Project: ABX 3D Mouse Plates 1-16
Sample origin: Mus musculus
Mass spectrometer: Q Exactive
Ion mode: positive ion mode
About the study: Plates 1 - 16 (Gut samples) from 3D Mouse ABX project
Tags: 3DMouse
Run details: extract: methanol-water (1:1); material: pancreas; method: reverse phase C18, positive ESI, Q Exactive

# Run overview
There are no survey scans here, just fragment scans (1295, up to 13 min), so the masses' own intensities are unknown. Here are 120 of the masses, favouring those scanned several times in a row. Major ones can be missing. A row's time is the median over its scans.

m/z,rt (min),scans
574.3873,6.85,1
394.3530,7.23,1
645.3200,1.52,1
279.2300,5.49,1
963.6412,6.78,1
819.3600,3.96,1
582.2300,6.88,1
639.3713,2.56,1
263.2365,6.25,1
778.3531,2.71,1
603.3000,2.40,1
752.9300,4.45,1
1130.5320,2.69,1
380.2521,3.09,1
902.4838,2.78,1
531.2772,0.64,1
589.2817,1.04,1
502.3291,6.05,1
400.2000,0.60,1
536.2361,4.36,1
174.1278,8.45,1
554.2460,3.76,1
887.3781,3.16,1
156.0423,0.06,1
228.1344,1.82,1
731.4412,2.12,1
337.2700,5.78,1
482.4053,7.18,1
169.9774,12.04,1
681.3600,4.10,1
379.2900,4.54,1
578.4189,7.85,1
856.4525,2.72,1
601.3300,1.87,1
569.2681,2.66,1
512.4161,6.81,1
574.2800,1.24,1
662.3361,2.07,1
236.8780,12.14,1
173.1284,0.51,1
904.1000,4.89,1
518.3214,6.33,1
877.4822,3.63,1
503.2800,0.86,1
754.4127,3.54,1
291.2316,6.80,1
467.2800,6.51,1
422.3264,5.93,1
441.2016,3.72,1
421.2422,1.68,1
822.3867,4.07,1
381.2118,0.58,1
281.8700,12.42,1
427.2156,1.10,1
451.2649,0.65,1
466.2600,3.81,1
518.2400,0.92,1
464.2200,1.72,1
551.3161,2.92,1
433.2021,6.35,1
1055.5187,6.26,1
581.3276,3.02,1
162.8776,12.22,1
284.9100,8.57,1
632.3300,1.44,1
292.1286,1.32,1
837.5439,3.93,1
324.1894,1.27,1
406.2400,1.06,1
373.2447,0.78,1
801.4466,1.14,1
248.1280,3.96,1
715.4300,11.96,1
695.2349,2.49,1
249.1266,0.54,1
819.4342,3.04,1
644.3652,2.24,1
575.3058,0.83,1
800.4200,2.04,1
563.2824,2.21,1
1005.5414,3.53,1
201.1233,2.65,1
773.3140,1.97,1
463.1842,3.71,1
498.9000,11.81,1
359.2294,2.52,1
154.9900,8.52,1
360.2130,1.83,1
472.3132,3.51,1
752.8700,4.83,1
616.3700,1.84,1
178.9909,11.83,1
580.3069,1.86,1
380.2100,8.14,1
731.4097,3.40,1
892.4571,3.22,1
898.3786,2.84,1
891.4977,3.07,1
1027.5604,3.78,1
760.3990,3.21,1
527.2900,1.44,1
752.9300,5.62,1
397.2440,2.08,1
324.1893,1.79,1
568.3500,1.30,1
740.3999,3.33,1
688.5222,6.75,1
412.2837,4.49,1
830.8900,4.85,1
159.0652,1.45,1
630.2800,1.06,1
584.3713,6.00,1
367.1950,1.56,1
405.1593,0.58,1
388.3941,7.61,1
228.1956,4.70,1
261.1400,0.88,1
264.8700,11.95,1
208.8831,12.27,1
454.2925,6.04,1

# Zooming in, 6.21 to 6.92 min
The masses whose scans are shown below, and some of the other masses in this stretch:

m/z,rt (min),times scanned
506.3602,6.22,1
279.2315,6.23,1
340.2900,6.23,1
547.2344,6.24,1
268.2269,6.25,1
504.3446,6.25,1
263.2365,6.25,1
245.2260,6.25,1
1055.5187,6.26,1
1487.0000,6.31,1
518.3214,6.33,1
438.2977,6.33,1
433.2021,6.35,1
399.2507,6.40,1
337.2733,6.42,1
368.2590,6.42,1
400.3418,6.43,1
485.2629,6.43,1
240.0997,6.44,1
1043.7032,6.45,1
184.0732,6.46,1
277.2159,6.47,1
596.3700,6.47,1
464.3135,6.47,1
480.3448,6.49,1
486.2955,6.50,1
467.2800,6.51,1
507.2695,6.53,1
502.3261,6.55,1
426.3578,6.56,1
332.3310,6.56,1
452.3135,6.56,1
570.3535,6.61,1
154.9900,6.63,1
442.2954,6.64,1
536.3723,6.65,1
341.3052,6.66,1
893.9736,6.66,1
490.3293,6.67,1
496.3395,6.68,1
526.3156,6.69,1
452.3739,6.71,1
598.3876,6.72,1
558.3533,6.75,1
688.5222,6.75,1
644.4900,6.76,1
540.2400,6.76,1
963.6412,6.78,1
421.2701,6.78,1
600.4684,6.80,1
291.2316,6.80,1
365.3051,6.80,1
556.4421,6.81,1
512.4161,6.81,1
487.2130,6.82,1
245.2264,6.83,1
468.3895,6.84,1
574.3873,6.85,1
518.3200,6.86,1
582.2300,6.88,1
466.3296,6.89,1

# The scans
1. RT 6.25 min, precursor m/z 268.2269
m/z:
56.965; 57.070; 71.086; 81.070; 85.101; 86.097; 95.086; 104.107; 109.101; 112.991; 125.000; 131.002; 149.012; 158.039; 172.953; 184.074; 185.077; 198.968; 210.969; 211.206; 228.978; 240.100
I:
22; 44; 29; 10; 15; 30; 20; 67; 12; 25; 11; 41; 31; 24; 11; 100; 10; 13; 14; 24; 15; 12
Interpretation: By mass alone: 109.101 C8H13+, 104.107 C5H14NO+, 95.086 C7H11+, 86.097 C5H12N+, 85.101 C6H13+, 81.070 C6H9+, 71.086 C5H11+, 57.070 C4H9+. Possible markers: 104.107 (choline).

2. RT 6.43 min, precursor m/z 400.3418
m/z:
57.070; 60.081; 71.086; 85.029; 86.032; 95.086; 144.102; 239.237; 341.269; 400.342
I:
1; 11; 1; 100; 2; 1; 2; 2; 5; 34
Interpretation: The ion is C23H46NO4+. Confidence 1.00. Class: Fatty Acyls.
Peaks:
  60.081 = C3H10N+
  85.029 = C4H5O2+
  341.269 = C20H37O4+ (loss of C3H9N)
  400.342 = precursor

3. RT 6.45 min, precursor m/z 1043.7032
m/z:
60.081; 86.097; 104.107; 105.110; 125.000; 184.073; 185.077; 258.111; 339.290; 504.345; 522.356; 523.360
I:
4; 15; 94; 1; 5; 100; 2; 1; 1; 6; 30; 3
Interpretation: The ion is C52H105N2O14P2+. Confidence 0.99. Class: Glycerophospholipids.
Peaks:
  86.097 = C5H12N+
  104.107 = C5H14NO+
  125.000 = C2H6O4P+
  184.073 = C5H15NO4P+
  504.345 = C26H51NO6P+

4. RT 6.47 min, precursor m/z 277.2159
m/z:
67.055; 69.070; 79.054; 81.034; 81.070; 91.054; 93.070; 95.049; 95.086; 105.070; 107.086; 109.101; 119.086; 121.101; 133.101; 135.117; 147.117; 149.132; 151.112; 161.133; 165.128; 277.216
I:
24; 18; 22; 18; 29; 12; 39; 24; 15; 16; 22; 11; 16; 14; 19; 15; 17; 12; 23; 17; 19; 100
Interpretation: The ion is C18H29O2+. Confidence 1.00.
Peaks:
  67.055 = C5H7+
  69.070 = C5H9+
  79.054 = C6H7+
  81.034 = C5H5O+
  81.070 = C6H9+
  91.054 = C7H7+
  93.070 = C7H9+
  95.049 = C6H7O+
  95.086 = C7H11+
  105.070 = C8H9+
  107.086 = C8H11+
  109.101 = C8H13+
  119.086 = C9H11+
  121.101 = C9H13+
  133.101 = C10H13+
  135.117 = C10H15+
  147.117 = C11H15+
  149.132 = C11H17+
  151.112 = C10H15O+
  161.133 = C12H17+
  165.128 = C11H17O+
  277.216 = precursor

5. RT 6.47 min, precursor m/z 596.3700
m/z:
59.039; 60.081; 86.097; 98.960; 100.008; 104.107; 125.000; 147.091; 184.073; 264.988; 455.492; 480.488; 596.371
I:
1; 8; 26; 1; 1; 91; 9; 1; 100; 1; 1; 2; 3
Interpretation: [M+H]+ of LPC 24:6, C32H54NO7P (rule-based lipid annotation). Double-bond position and branching are not determined.
Peaks:
  60.081 = C3H10N+
  86.097 = C5H12N+
  104.107 = C5H14NO+
  125.000 = C2H6O4P+
  184.073 = C5H15NO4P+
  596.371 = precursor

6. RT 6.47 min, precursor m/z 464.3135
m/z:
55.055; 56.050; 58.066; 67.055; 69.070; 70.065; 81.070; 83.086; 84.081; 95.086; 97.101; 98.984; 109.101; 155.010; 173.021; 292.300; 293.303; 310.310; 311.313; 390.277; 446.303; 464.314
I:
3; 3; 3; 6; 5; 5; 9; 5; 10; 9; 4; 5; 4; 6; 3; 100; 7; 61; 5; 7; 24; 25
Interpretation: C23H47NO6P+; most likely C23H46NO6P as [M+H]+. No structure assigned. Confidence 0.98. Class: Glycerophospholipids.
Peaks:
  67.055 = C5H7+
  69.070 = C5H9+
  70.065 = C4H8N+
  81.070 = C6H9+
  83.086 = C6H11+
  84.081 = C5H10N+
  95.086 = C7H11+
  98.984 = H4O4P+
  109.101 = C8H13+
  155.010 = C3H8O5P+
  292.300 = C20H38N+
  310.310 = C20H40NO+
  390.277 = C20H41NO4P+ (loss of C3H6O2)
  446.303 = C23H45NO5P+ (loss of H2O)
  464.314 = precursor
Candidates for C23H46NO6P [M+H]+, with the chance of each:
  CCCCCC=CCC=CCCCCCCCCNCCOP(=O)(O)OCC(O)CO (in silico): 0.13
  not listed: 0.87

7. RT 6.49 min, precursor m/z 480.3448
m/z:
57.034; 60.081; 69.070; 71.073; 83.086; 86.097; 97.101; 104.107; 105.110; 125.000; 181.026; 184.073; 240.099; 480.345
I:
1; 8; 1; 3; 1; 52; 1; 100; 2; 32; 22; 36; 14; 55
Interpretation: The ion is C24H51NO6P+. Confidence 1.00. Class: Glycerophospholipids.
Peaks:
  60.081 = C3H10N+
  86.097 = C5H12N+
  104.107 = C5H14NO+
  125.000 = C2H6O4P+
  181.026 = C5H10O5P+
  184.073 = C5H15NO4P+
  240.099 = C8H19NO5P+
  480.345 = precursor

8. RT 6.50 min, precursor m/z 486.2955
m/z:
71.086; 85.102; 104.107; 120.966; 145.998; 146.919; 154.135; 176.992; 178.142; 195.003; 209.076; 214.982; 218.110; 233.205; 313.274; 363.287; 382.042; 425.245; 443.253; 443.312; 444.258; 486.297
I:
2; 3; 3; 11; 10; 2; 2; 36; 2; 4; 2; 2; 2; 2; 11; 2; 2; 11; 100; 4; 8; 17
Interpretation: Comes out with scan 6, and together they fit one molecule, C23H46NO6P, as [M+H]+ there and [M+Na]+ here. Probably LPE O-18:2, C23H46NO6P, as [M+Na]+. Confidence 0.89.
Peaks:
  145.998 = C2H6NNaO3P+
  176.992 = C3H7NaO5P+
  313.274 = C19H37O3+
  425.245 = C21H39NaO5P+ (loss of C2H7NO)
  443.253 = C21H41NaO6P+ (loss of C2H5N)
  486.297 = precursor

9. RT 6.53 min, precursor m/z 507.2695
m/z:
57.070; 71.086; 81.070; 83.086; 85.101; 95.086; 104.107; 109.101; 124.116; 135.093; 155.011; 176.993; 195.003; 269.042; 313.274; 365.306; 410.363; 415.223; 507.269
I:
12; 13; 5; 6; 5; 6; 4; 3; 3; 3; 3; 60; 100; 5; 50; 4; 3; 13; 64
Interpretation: [M+Na]+ of LPG 16:0, C22H45O9P. Confidence 0.91.
Peaks:
  57.070 = C4H9+
  71.086 = C5H11+
  81.070 = C6H9+
  83.086 = C6H11+
  85.101 = C6H13+
  95.086 = C7H11+
  176.993 = C3H7NaO5P+
  195.003 = C3H9NaO6P+
  313.274 = C19H37O3+
  415.223 = C19H37NaO6P+ (loss of C3H8O3)
  507.269 = precursor

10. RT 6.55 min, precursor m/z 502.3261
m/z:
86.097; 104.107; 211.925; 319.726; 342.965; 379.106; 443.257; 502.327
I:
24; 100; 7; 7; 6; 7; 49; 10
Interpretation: Probably LPC O-16:1, C24H50NO6P, as [M+Na]+. Another ion of the same compound would help confirm this. Confidence 0.76.
Peaks:
  86.097 = C5H12N+
  104.107 = C5H14NO+
  502.327 = precursor

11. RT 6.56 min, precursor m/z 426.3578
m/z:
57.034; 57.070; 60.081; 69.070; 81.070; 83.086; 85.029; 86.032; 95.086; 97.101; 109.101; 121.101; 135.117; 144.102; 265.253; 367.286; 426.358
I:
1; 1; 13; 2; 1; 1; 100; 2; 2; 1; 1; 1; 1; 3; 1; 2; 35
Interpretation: The ion is C25H48NO4+. Confidence 1.00. Class: Fatty Acyls.
Peaks:
  60.081 = C3H10N+
  85.029 = C4H5O2+
  426.358 = precursor

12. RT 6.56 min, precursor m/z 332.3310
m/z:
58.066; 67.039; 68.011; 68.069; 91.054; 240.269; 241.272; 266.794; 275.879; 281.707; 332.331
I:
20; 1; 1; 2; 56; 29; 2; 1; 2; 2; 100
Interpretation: Benzyl-dimethyl-tetradecylammonium, CCCCCCCCCCCCCC[N+](C)(C)Cc1ccccc1 or a close isomer (C23H42N, [M]+). Confidence 0.96. Class: Benzene and substituted derivatives.
Peaks:
  58.066 = C3H8N+
  91.054 = C7H7+
  240.269 = C16H34N+ (loss of C7H8)
  332.331 = precursor

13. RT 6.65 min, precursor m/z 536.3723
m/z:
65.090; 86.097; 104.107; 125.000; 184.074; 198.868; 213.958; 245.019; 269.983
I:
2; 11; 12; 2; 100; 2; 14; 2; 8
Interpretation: Lipid: LPC 19:1 (C27H54NO7P, [M+H]+).
Peaks:
  86.097 = C5H12N+
  104.107 = C5H14NO+
  184.074 = C5H15NO4P+

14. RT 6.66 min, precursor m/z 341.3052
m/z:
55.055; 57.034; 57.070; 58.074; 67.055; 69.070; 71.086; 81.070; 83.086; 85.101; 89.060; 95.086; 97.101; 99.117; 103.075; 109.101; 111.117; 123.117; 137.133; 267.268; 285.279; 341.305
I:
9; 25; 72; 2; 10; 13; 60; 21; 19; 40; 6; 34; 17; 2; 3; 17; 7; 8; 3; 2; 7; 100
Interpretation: The ion is C21H41O3+. Confidence 1.00. Class: Glycerolipids. Possibly formed in the source.
Peaks:
  55.055 = C4H7+
  57.034 = C3H5O+
  57.070 = C4H9+
  67.055 = C5H7+
  69.070 = C5H9+
  71.086 = C5H11+
  81.070 = C6H9+
  83.086 = C6H11+
  85.101 = C6H13+
  95.086 = C7H11+
  97.101 = C7H13+
  103.075 = C5H11O2+
  109.101 = C8H13+
  111.117 = C8H15+
  123.117 = C9H15+
  137.133 = C10H17+
  285.279 = C18H37O2+ (loss of C3H4O)
  341.305 = precursor

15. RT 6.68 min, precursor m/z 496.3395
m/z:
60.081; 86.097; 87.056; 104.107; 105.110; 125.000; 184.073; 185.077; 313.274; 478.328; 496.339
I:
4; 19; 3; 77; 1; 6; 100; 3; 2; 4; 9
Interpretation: Level 3: LPC 16:0 | C24H50NO7P | [M+H]+.
Peaks:
  60.081 = C3H10N+
  86.097 = C5H12N+
  104.107 = C5H14NO+
  125.000 = C2H6O4P+
  184.073 = C5H15NO4P+
  478.328 = C24H49NO6P+ (loss of H2O)
  496.339 = precursor

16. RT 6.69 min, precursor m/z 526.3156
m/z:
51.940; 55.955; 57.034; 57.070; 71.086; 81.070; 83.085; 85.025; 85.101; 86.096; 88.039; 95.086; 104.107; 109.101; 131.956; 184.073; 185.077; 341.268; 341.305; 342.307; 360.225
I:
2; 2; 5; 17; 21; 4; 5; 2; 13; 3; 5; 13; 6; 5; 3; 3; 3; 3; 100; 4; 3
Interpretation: The ion is C24H49NO9P+. Confidence 1.00. Class: Glycerophospholipids.
Peaks:
  57.034 = C3H5O+
  57.070 = C4H9+
  71.086 = C5H11+
  83.085 = C6H11+
  85.101 = C6H13+
  88.039 = C3H6NO2+
  95.086 = C7H11+
  104.107 = C5H14NO+
  109.101 = C8H13+
  341.305 = C21H41O3+

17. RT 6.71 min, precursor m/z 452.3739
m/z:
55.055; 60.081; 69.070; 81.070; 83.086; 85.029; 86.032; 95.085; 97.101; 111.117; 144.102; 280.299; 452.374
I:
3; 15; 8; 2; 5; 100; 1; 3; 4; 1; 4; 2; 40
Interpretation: The ion is C27H50NO4+. Confidence 1.00. Class: Fatty Acyls.
Peaks:
  60.081 = C3H10N+
  69.070 = C5H9+
  83.086 = C6H11+
  85.029 = C4H5O2+
  144.102 = C7H14NO2+
  452.374 = precursor

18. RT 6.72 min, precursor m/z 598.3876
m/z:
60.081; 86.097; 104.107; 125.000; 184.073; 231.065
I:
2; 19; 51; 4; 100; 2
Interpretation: Level 3: LPC 24:5 | C32H56NO7P | [M+H]+. Double-bond position and branching are not determined.
Peaks:
  86.097 = C5H12N+
  104.107 = C5H14NO+
  125.000 = C2H6O4P+
  184.073 = C5H15NO4P+

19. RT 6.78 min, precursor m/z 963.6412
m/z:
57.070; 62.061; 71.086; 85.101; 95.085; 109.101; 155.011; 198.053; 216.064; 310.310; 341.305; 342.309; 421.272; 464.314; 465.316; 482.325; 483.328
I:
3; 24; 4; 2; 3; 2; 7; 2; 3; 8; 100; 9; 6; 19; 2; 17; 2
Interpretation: The ion is C46H97N2O14P2+. Confidence 0.96. Class: Glycerophospholipids.
Peaks:
  62.061 = C2H8NO+
  155.011 = C3H8O5P+
  310.310 = C20H40NO+
  341.305 = C21H41O3+
  464.314 = C23H47NO6P+
  482.325 = C23H49NO7P+

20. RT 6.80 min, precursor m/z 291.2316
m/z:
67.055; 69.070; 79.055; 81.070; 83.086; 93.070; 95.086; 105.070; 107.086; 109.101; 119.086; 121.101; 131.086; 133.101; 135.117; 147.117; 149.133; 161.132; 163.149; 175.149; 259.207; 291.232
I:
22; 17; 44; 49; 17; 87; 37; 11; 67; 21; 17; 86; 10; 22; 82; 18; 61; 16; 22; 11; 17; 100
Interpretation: The ion is C19H31O2+. Confidence 1.00. Class: Fatty Acyls.
Peaks:
  67.055 = C5H7+
  69.070 = C5H9+
  79.055 = C6H7+
  81.070 = C6H9+
  83.086 = C6H11+
  93.070 = C7H9+
  95.086 = C7H11+
  105.070 = C8H9+
  107.086 = C8H11+
  109.101 = C8H13+
  119.086 = C9H11+
  121.101 = C9H13+
  131.086 = C10H11+
  133.101 = C10H13+
  135.117 = C10H15+
  147.117 = C11H15+
  149.133 = C11H17+
  161.132 = C12H17+
  163.149 = C12H19+
  175.149 = C13H19+
  259.207 = C18H27O+ (loss of CH4O)
  291.232 = precursor

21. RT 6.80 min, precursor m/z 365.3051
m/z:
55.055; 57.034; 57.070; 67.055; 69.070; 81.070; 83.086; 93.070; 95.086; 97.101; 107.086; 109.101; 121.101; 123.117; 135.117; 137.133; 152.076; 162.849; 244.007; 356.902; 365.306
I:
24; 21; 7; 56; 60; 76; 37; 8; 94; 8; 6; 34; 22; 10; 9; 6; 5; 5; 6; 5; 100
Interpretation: Ion formula probably C23H41O3+. Confidence 0.74.
Peaks:
  55.055 = C4H7+
  57.034 = C3H5O+
  57.070 = C4H9+
  67.055 = C5H7+
  69.070 = C5H9+
  81.070 = C6H9+
  83.086 = C6H11+
  93.070 = C7H9+
  95.086 = C7H11+
  97.101 = C7H13+
  107.086 = C8H11+
  109.101 = C8H13+
  121.101 = C9H13+
  123.117 = C9H15+
  135.117 = C10H15+
  137.133 = C10H17+
  365.306 = precursor

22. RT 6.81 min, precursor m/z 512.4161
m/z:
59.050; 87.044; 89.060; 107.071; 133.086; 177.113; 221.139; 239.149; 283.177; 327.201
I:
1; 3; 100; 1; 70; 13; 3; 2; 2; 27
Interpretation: C26H58NO8+; most likely C26H54O8 as [M+NH4]+. No structure assigned. Confidence 0.96. Class: Organooxygen compounds.
Peaks:
  89.060 = C4H9O2+
  133.086 = C6H13O3+
  177.113 = C8H17O4+
  327.201 = C14H31O8+

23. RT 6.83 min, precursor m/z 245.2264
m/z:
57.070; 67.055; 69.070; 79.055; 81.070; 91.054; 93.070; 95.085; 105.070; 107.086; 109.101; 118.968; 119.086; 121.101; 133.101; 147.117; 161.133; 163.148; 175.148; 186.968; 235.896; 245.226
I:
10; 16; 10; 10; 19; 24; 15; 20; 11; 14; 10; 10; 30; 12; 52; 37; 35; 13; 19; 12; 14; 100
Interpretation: The ion is C18H29+. Confidence 1.00.
Peaks:
  57.070 = C4H9+
  67.055 = C5H7+
  69.070 = C5H9+
  79.055 = C6H7+
  81.070 = C6H9+
  91.054 = C7H7+
  93.070 = C7H9+
  95.085 = C7H11+
  105.070 = C8H9+
  107.086 = C8H11+
  109.101 = C8H13+
  119.086 = C9H11+
  121.101 = C9H13+
  133.101 = C10H13+
  147.117 = C11H15+ (loss of C7H14)
  161.133 = C12H17+ (loss of C6H12)
  163.148 = C12H19+ (loss of C6H10)
  175.148 = C13H19+ (loss of C5H10)
  245.226 = precursor

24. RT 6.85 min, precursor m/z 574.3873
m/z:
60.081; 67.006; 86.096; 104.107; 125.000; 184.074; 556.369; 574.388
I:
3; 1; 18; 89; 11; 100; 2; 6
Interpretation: Fragments are those of a lysophosphatidylcholine. Mass fits LPC 22:3, C30H56NO7P, as [M+H]+.
Peaks:
  86.096 = C5H12N+
  104.107 = C5H14NO+
  125.000 = C2H6O4P+
  184.074 = C5H15NO4P+
  574.388 = precursor

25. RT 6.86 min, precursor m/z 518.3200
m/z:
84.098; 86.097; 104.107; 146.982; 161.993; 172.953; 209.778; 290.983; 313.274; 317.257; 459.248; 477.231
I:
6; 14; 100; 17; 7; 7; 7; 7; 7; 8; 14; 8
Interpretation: Level 3: C24H50NO7P | [M+Na]+ | LPC 16:0 or isomer. Class: lysophosphatidylcholine.
Peaks:
  86.097 = C5H12N+
  104.107 = C5H14NO+
  146.982 = C2H5NaO4P+
  313.274 = C19H37O3+
  459.248 = C21H41NaO7P+ (loss of C3H9N)

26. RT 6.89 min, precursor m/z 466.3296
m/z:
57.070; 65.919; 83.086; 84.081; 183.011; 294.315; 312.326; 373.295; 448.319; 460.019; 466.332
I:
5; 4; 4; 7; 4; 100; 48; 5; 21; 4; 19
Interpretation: C23H49NO6P+; most likely C23H48NO6P as [M+H]+. No structure assigned. Confidence 0.95. Class: Glycerophospholipids.
Peaks:
  57.070 = C4H9+
  83.086 = C6H11+
  84.081 = C5H10N+
  294.315 = C20H40N+
  312.326 = C20H42NO+
  448.319 = C23H47NO5P+ (loss of H2O)
  466.332 = precursor

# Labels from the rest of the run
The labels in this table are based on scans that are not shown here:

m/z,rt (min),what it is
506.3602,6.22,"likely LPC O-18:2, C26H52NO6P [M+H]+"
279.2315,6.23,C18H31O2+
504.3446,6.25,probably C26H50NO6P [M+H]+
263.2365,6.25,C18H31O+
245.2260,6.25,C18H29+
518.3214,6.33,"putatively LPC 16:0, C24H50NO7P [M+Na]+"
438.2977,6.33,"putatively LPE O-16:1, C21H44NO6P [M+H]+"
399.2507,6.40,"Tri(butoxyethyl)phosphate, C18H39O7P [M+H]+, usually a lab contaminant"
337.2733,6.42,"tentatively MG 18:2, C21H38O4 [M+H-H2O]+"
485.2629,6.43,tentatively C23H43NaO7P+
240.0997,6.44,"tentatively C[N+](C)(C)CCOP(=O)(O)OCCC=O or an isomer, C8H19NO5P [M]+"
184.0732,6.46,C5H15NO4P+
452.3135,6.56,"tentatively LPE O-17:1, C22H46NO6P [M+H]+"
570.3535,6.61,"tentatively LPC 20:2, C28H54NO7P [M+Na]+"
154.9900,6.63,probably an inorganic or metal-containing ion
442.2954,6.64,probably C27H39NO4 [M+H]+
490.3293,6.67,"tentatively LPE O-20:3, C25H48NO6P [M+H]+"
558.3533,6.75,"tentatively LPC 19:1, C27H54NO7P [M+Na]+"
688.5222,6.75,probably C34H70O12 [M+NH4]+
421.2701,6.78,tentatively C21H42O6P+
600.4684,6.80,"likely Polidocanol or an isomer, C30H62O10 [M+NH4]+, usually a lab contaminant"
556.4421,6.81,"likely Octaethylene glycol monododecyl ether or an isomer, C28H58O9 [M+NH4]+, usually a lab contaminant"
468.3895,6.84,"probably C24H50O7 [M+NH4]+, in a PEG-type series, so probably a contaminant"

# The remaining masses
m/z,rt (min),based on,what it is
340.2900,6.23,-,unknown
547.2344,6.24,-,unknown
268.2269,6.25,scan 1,unknown
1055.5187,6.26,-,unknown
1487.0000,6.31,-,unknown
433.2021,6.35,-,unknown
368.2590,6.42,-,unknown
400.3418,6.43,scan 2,C23H46NO4+
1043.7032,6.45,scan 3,C52H105N2O14P2+
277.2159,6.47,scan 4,C18H29O2+
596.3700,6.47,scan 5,"LPC 24:6, C32H54NO7P [M+H]+"
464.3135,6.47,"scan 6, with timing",probably [M+H]+ of the molecule that gives 486.2955 (likely LPE O-18:2)
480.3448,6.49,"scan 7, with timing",probably [M+H]+ of the molecule that gives 502.3261 (likely LPC O-16:1)
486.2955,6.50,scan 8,"likely LPE O-18:2, C23H46NO6P [M+Na]+"
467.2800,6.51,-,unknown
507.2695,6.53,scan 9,"LPG 16:0, C22H45O9P [M+Na]+"
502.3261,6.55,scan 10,"likely LPC O-16:1, C24H50NO6P [M+Na]+"
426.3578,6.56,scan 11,C25H48NO4+
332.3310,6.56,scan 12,"Benzyl-dimethyl-tetradecylammonium or an isomer, C23H42N [M]+, usually a lab contaminant"
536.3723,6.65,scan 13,"LPC 19:1, C27H54NO7P [M+H]+"
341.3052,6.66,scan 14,C21H41O3+
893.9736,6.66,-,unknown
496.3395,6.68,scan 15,"LPC 16:0, C24H50NO7P [M+H]+"
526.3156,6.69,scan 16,C24H49NO9P+
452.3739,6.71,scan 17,C27H50NO4+
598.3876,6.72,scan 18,"LPC 24:5, C32H56NO7P [M+H]+"
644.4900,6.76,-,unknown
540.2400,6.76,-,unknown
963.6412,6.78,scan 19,C46H97N2O14P2+
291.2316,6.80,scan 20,C19H31O2+
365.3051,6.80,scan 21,tentatively C23H41O3+
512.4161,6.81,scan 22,"probably C26H54O8 [M+NH4]+, in a PEG-type series, so probably a contaminant"
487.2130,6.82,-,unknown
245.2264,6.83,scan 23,C18H29+
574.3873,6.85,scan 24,"LPC 22:3, C30H56NO7P [M+H]+"
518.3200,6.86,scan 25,"tentatively LPC 16:0 or an isomer, C24H50NO7P [M+Na]+"
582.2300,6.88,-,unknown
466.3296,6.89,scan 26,probably C23H48NO6P [M+H]+

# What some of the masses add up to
- At 6.50 min, 2 masses probably come from one molecule, likely LPE O-18:2 (C23H46NO6P): 486.2955 [M+Na]+ and 464.3135 [M+H]+.
- At 6.55 min, 2 masses probably come from one molecule, likely LPC O-16:1 (C24H50NO6P): 502.3261 [M+Na]+ and 480.3448 [M+H]+.